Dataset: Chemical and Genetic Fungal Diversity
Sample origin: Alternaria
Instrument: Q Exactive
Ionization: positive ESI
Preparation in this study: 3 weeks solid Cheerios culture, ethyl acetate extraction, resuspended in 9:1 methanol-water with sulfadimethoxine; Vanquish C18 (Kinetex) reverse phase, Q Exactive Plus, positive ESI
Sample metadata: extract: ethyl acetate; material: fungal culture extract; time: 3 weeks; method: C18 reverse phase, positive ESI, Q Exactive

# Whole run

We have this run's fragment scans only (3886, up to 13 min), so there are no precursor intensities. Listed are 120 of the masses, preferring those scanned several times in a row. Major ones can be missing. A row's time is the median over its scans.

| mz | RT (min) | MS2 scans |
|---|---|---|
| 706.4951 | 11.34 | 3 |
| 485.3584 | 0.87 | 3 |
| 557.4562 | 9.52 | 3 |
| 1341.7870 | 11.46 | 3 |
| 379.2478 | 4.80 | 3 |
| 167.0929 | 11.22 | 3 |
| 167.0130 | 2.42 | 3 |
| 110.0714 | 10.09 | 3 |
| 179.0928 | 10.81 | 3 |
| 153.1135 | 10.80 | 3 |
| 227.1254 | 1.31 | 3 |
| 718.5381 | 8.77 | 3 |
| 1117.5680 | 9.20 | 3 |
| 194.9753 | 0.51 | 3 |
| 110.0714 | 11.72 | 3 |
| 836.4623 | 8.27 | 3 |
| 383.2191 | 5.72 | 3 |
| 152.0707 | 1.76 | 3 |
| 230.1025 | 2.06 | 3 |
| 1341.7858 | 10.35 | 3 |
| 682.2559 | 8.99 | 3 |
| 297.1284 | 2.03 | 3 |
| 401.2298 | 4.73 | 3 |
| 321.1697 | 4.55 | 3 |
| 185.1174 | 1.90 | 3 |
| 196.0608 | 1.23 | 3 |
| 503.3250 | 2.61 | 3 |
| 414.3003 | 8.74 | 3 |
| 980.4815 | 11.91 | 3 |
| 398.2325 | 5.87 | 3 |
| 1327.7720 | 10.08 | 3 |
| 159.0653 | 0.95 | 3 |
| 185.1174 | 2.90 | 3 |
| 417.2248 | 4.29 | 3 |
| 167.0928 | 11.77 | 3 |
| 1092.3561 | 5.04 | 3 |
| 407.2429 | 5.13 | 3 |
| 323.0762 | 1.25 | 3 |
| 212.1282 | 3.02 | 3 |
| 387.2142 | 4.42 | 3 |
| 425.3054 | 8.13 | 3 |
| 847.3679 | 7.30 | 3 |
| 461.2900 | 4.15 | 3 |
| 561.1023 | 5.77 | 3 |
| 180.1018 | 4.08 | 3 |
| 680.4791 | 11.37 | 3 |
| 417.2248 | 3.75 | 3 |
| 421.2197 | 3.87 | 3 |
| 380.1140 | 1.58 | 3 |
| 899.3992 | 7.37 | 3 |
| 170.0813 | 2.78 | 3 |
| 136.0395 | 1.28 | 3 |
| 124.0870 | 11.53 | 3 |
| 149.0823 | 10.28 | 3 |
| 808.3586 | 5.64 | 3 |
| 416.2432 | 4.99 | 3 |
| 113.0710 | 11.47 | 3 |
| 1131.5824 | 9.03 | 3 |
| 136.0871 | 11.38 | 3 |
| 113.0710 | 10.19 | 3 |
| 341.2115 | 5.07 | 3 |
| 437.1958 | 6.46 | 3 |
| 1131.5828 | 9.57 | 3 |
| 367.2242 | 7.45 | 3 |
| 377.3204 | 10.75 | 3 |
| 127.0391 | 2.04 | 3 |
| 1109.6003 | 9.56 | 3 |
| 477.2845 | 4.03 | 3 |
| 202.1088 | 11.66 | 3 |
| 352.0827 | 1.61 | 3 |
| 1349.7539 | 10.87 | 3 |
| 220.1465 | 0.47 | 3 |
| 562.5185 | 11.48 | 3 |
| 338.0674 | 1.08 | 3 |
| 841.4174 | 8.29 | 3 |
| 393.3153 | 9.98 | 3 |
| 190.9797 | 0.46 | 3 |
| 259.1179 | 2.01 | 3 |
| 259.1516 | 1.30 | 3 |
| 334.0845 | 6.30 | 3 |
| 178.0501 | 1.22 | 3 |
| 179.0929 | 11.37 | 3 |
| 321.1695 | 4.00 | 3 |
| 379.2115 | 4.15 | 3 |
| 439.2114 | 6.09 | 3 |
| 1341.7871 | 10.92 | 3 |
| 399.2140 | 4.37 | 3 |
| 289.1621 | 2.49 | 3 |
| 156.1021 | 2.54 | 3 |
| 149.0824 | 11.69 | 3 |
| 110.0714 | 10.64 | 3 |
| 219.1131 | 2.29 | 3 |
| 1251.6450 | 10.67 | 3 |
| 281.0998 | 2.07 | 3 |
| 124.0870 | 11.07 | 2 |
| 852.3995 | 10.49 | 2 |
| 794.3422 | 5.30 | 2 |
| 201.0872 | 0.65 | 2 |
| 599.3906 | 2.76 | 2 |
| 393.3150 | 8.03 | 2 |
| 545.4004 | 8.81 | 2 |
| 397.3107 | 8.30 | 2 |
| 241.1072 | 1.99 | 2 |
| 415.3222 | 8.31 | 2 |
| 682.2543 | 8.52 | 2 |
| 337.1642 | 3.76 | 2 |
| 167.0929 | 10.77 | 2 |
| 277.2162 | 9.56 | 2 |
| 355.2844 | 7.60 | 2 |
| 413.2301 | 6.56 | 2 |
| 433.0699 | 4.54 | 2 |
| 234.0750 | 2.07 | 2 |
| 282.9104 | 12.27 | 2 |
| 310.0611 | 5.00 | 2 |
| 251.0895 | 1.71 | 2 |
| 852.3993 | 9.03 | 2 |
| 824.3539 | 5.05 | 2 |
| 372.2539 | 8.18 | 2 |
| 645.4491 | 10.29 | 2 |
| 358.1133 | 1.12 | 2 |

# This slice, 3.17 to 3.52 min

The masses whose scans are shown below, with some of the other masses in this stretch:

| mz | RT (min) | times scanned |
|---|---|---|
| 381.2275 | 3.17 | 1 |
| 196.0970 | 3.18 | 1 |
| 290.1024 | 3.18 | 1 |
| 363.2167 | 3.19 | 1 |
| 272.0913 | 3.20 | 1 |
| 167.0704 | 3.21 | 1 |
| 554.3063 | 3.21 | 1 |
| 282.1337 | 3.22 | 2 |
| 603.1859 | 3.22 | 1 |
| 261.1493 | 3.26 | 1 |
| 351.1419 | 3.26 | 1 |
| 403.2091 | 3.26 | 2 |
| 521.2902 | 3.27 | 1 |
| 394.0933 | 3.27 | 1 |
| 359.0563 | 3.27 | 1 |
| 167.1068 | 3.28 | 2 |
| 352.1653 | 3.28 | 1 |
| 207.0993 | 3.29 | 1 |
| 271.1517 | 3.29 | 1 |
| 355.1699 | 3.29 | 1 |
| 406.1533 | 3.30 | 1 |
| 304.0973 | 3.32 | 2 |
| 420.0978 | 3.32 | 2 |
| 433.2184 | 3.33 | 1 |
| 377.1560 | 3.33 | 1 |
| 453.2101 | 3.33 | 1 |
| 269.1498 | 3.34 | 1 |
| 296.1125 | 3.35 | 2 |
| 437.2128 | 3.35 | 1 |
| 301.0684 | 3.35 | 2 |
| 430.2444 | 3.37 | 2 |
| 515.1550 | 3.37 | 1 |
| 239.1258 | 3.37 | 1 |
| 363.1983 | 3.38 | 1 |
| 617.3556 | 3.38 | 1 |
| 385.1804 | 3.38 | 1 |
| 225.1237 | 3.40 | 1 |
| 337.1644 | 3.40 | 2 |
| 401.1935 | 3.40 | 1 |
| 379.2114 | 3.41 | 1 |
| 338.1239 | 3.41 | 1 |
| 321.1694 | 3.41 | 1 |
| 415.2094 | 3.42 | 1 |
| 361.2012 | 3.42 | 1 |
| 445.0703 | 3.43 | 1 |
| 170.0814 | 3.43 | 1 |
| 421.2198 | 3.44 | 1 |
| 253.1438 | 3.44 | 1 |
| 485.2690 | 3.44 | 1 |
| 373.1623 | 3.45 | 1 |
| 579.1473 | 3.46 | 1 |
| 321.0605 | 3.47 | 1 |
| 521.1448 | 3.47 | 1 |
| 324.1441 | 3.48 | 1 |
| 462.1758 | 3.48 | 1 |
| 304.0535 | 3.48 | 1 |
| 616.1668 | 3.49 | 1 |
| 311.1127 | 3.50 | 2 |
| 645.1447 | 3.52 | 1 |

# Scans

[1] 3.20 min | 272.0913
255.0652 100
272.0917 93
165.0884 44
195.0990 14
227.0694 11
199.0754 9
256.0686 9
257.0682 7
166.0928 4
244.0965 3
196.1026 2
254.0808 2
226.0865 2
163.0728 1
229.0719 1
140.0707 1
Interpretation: Ion formula C15H14NO4+; adduct and structure open. Estimated probability 1.00.

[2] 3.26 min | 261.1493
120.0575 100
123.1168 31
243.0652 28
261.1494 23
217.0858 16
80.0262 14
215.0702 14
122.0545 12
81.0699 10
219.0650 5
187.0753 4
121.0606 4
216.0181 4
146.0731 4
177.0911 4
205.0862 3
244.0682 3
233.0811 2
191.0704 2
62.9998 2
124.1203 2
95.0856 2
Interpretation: Ion formula probably C16H21O3+. This scan alone may not settle the call. Estimated probability 0.73.

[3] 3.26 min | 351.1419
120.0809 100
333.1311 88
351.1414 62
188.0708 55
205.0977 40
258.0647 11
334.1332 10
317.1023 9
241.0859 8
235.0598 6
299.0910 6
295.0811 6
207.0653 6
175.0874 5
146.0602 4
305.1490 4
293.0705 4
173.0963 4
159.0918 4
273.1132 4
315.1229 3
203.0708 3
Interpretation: Likely calcium adduct ion: CaC16H27N2O2S+. Estimated probability 0.51.

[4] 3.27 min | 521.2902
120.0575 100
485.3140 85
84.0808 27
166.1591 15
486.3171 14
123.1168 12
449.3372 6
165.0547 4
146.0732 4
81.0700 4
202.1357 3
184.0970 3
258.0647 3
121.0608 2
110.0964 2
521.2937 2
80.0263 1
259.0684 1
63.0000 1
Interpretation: Neutral losses: HCl to 485.3140. Low-mass fragments fit 166.1591 C11H20N+, 123.1168 C9H15+, 84.0808 C5H10N+.

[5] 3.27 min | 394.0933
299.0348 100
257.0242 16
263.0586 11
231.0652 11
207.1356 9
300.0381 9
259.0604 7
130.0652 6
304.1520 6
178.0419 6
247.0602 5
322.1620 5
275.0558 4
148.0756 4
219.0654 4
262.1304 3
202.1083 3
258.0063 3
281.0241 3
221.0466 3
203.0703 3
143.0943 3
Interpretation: Fragment formulas: 299.0348 C13H13Cl2N2O2+, 263.0586 C13H12ClN2O2+, 259.0604 C8H17Cl2N2O3+, 257.0242 C11H11Cl2N2O+, 178.0419 C10H9ClN+, 130.0652 C9H8N+. C15H22Cl2N3O5+; most likely C15H18Cl2N2O5 as [M+NH4]+. No structure assigned. Estimated probability 0.78.
Possible structures for C15H18Cl2N2O5 [M+NH4]+ (probability): 0.20 CC(=O)Nc1ccc(C(O)C(COC(C)=O)NC(=O)C(Cl)Cl)cc1 (in silico); 0.80 other

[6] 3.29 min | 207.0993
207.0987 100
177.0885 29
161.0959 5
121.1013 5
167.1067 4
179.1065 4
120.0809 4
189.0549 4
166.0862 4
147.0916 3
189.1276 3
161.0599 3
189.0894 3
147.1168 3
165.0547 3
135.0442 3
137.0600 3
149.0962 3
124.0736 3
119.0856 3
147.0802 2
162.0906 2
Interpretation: Formula candidates: C10H16NaO3+, score 0.08. Neutral losses: H2O to 189.0894, CH2O to 177.0885. Low-mass fragments fit 147.0916 C9H11N2+, 137.0600 C8H9O2+, 121.1013 C9H13+.

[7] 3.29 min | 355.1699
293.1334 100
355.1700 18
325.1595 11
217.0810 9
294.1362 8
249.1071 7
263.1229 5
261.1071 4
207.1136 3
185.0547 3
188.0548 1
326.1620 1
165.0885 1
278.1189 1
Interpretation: Fragment formulas: 325.1595 C11H22N6NaO4+, 293.1334 C10H18N6NaO3+, 263.1229 C9H16N6NaO2+, 249.1071 C8H14N6NaO2+. Ion formula probably C12H24N6NaO5+. Estimated probability 0.67.
Possible structures for C12H24N6O5 [M+Na]+ (probability): 0.20 COCN(COC)c1nc(NCO)nc(N(COC)COC)n1; 0.15 COCNc1nc(N(CO)COC)nc(N(COC)COC)n1; 0.65 other

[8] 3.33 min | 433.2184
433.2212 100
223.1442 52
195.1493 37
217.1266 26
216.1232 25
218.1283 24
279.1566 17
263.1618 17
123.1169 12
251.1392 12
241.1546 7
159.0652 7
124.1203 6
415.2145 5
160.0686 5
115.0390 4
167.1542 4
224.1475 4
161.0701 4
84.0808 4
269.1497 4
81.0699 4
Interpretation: Formula candidates: C20H37N2O4S2+, score 0.08. Low-mass fragments fit 167.1542 C10H19N2+, 159.0652 C7H11O4+, 123.1169 C9H15+, 115.0390 C5H7O3+, 84.0808 C5H10N+.

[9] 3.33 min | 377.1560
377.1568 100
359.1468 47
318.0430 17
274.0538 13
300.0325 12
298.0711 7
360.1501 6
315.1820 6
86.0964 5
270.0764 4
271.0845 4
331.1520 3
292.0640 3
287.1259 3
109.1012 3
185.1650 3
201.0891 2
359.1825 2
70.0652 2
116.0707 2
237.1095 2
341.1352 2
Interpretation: C18H26NaO7+; most likely C18H26O7 as [M+Na]+. No structure assigned.

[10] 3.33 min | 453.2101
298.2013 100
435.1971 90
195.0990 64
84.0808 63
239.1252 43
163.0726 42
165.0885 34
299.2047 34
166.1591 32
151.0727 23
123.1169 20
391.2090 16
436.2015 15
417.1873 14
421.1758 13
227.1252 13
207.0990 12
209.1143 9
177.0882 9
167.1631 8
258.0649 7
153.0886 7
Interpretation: Low-mass fragments fit 166.1591 C11H20N+, 123.1169 C9H15+, 84.0808 C5H10N+.

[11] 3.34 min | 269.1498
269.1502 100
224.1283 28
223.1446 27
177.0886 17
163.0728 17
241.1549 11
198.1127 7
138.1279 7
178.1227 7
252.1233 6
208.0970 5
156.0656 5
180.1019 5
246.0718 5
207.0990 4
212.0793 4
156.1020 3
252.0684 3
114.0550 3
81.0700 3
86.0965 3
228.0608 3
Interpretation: Ion formula probably C13H21N2O4+. This scan alone may not settle the call. Estimated probability 0.76.

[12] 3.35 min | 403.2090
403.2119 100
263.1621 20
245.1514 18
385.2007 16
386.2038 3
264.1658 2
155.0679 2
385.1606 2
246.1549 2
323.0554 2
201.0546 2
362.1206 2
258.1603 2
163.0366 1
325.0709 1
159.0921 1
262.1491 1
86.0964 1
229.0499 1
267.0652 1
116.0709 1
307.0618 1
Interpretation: Low-mass fragments fit 159.0921 C10H11N2+, 86.0964 C5H12N+.

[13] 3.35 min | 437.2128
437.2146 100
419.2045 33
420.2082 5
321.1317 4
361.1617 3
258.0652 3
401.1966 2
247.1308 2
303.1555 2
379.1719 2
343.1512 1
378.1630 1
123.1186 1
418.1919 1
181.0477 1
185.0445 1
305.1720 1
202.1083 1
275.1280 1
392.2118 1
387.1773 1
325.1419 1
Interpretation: Peaks explained: 419.2045 C21H32NaO7+, 321.1317 C15H22NaO6+. C21H34NaO8+; most likely C21H34O8 as [M+Na]+. No structure assigned. Estimated probability 0.90.

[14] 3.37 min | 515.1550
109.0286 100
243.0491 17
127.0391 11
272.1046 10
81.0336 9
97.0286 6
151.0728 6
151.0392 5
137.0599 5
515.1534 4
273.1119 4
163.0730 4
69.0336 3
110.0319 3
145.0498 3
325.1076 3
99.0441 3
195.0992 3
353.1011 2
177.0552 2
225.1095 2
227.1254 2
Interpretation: Low-mass fragments fit 127.0391 C6H7O3+, 109.0286 C6H5O2+, 97.0286 C5H5O2+, 81.0336 C5H5O+.

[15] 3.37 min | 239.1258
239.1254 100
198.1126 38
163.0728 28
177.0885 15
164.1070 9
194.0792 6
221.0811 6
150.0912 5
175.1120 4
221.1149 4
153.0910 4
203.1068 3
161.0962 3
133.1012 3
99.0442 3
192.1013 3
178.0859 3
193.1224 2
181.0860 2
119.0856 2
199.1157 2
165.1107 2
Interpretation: Low-mass fragments fit 164.1070 C10H14NO+, 99.0442 C5H7O2+.

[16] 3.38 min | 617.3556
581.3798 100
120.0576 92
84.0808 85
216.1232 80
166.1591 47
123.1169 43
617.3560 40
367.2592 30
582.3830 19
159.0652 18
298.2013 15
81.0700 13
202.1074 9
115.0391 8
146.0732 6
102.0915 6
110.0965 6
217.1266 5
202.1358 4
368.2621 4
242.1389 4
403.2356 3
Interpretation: Neutral losses: HCl to 581.3798. Low-mass fragments fit 166.1591 C11H20N+, 159.0652 C7H11O4+, 123.1169 C9H15+, 84.0808 C5H10N+, 81.0700 C6H9+.

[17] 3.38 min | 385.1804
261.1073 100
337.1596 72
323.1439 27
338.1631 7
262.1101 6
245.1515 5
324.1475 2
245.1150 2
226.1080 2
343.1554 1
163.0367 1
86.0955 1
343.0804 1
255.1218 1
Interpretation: Ion formula probably C13H26N6NaO6+. Estimated probability 0.67.
Possible structures for C13H26N6O6 [M+Na]+ (probability): 0.32 COCN(COC)c1nc(N(CO)CO)nc(N(COC)COC)n1; 0.12 COCN(CO)c1nc(N(CO)COC)nc(N(COC)COC)n1; 0.56 other

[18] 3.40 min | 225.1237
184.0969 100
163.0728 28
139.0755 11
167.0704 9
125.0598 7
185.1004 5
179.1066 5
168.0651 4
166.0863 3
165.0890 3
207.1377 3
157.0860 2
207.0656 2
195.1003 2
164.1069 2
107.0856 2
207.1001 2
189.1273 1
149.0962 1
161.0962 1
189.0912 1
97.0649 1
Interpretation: Peaks explained: 184.0969 C9H14NO3+, 139.0755 C8H11O2+. Ion formula probably C11H17N2O3+. Estimated probability 0.51.

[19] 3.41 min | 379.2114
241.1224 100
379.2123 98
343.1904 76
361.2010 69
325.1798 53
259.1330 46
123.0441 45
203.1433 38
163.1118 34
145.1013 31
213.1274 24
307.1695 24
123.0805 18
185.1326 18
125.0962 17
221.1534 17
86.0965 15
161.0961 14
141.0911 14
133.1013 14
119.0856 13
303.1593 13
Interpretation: Neutral losses: H2O to 361.2010, 2 H2O to 343.1904, 3 H2O to 325.1798. Low-mass fragments fit 163.1118 C11H15O+, 145.1013 C11H13+, 125.0962 C8H13O+, 123.0805 C8H11O+, 123.0441 C7H7O2+.

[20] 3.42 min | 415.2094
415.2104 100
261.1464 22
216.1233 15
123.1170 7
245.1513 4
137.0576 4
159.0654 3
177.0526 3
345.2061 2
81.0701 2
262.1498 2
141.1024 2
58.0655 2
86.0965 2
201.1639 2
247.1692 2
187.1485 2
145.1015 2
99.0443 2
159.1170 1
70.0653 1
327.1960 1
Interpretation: Ion formula probably C22H32NaO6+. This scan alone may not settle the call. Estimated probability 0.74.

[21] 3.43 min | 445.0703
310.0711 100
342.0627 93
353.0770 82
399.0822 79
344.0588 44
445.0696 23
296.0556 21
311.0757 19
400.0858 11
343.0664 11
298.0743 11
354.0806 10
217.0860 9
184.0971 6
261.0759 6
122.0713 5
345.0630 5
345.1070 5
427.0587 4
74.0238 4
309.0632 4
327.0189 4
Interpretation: Formula candidates: C20H17N2O8S+, score 0.81. If right, neutral C20H16N2O8S, [M+H]+.

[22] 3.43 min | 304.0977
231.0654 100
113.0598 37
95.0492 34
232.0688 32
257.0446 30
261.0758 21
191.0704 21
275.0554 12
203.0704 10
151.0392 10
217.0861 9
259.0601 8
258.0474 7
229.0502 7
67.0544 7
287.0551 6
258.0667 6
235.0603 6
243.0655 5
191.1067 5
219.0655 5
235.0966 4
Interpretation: Low-mass fragments fit 113.0598 C6H9O2+, 95.0492 C6H7O+, 67.0544 C5H7+.

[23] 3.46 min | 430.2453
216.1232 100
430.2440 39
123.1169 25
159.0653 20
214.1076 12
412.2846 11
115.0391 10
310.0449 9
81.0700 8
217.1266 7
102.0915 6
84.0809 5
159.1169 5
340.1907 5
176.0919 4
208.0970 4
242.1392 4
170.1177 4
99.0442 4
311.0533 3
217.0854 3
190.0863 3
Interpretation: Fragment formulas: 216.1232 C10H18NO4+, 123.1169 C9H15+. Likely COC(=O)CCC(=O)OCCN1C(C)(C)CC(OC(=O)CCC(=O)OC)CC1(C)C (C21H35NO8, [M+H]+). Estimated probability 0.75.
Possible structures for C21H35NO8 [M+H]+ (probability): 0.75 COC(=O)CCC(=O)OCCN1C(C)(C)CC(OC(=O)CCC(=O)OC)CC1(C)C; 0.25 other

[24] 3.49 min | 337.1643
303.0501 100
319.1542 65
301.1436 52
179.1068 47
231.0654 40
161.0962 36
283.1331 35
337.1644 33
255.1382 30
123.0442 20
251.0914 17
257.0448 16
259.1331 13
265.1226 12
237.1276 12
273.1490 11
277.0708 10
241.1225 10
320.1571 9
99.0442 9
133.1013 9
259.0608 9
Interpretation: Fragments: 319.1542 C18H23O5+, 301.1436 C18H21O4+. C18H25O6+; most likely C18H24O6 as [M+H]+. No structure assigned. Estimated probability 0.76.

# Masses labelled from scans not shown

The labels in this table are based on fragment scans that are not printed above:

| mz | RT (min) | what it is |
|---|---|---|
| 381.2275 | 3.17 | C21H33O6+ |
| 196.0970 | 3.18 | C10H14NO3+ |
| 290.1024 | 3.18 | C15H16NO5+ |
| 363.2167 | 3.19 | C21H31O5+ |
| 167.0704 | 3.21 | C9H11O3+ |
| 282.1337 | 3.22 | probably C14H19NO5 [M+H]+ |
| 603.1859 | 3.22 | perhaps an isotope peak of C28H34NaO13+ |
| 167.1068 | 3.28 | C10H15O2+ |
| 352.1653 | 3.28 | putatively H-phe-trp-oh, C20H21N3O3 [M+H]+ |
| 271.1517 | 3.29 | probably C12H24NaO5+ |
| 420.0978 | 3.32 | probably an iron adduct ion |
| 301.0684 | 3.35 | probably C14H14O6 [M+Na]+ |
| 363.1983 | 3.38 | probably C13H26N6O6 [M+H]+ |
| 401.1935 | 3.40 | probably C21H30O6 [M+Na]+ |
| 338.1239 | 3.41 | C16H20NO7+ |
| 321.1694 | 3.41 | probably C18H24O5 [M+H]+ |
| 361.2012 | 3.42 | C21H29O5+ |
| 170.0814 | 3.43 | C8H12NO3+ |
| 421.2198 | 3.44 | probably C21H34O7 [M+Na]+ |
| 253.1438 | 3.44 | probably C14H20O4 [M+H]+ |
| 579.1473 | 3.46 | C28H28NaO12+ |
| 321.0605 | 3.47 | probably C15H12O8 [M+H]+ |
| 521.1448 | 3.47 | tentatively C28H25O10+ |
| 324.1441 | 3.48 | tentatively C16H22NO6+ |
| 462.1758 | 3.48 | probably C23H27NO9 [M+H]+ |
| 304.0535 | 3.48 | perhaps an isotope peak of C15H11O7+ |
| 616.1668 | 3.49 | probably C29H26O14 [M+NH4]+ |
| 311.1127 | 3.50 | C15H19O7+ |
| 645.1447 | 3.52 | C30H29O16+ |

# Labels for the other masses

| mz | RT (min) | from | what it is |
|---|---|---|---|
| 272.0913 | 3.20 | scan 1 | C15H14NO4+ |
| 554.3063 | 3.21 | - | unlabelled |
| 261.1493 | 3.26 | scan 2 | tentatively C16H21O3+ |
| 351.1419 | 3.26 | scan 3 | probably a calcium adduct ion |
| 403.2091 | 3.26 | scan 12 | unlabelled |
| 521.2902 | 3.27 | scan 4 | unlabelled |
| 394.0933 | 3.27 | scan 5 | probably C15H18Cl2N2O5 [M+NH4]+ |
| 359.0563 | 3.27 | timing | probably [M+H-H2O]+ of the molecule that gives 394.0933 (C15H18Cl2N2O5) |
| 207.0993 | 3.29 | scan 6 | unlabelled |
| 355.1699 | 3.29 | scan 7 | tentatively C12H24N6NaO5+ |
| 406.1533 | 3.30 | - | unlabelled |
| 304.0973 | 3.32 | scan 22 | unlabelled |
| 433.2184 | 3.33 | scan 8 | unlabelled |
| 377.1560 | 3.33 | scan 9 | probably C18H26O7 [M+Na]+ |
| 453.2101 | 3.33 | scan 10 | unlabelled |
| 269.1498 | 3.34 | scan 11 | tentatively C13H21N2O4+ |
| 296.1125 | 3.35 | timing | probably [M+NH4]+ of the molecule that gives 301.0684 (C14H14O6) |
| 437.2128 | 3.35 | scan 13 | probably C21H34O8 [M+Na]+ |
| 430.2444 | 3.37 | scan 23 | likely COC(=O)CCC(=O)OCCN1C(C)(C)CC(OC(=O)CCC(=O)OC)CC1(C)C, C21H35NO8 [M+H]+, usually a lab contaminant |
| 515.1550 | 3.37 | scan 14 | unlabelled |
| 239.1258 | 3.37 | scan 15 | unlabelled |
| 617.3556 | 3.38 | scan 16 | unlabelled |
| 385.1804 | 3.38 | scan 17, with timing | probably [M+Na]+ of the molecule that gives 363.1983 (C13H26N6O6) |
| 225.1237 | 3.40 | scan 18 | tentatively C11H17N2O3+ |
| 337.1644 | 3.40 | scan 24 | probably C18H24O6 [M+H]+ |
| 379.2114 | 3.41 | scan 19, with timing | probably [M+H]+ of the molecule that gives 401.1935 (C21H30O6) |
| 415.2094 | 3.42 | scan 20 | tentatively C22H32NaO6+ |
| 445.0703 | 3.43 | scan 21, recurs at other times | unlabelled (perhaps background, or a peak's tail) |
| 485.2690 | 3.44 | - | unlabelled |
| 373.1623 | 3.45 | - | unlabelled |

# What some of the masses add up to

- At 3.27 min, 2 masses probably come from one molecule, C15H18Cl2N2O5: 394.0933 [M+NH4]+ and 359.0563 [M+H-H2O]+.
- At 3.35 min, 2 masses probably come from one molecule, C14H14O6: 301.0684 [M+Na]+ and 296.1125 [M+NH4]+.
- At 3.38 min, 2 masses probably come from one molecule, C13H26N6O6: 363.1983 [M+H]+ and 385.1804 [M+Na]+.
- At 3.40 min, 2 masses probably come from one molecule, C21H30O6: 401.1935 [M+Na]+ and 379.2114 [M+H]+.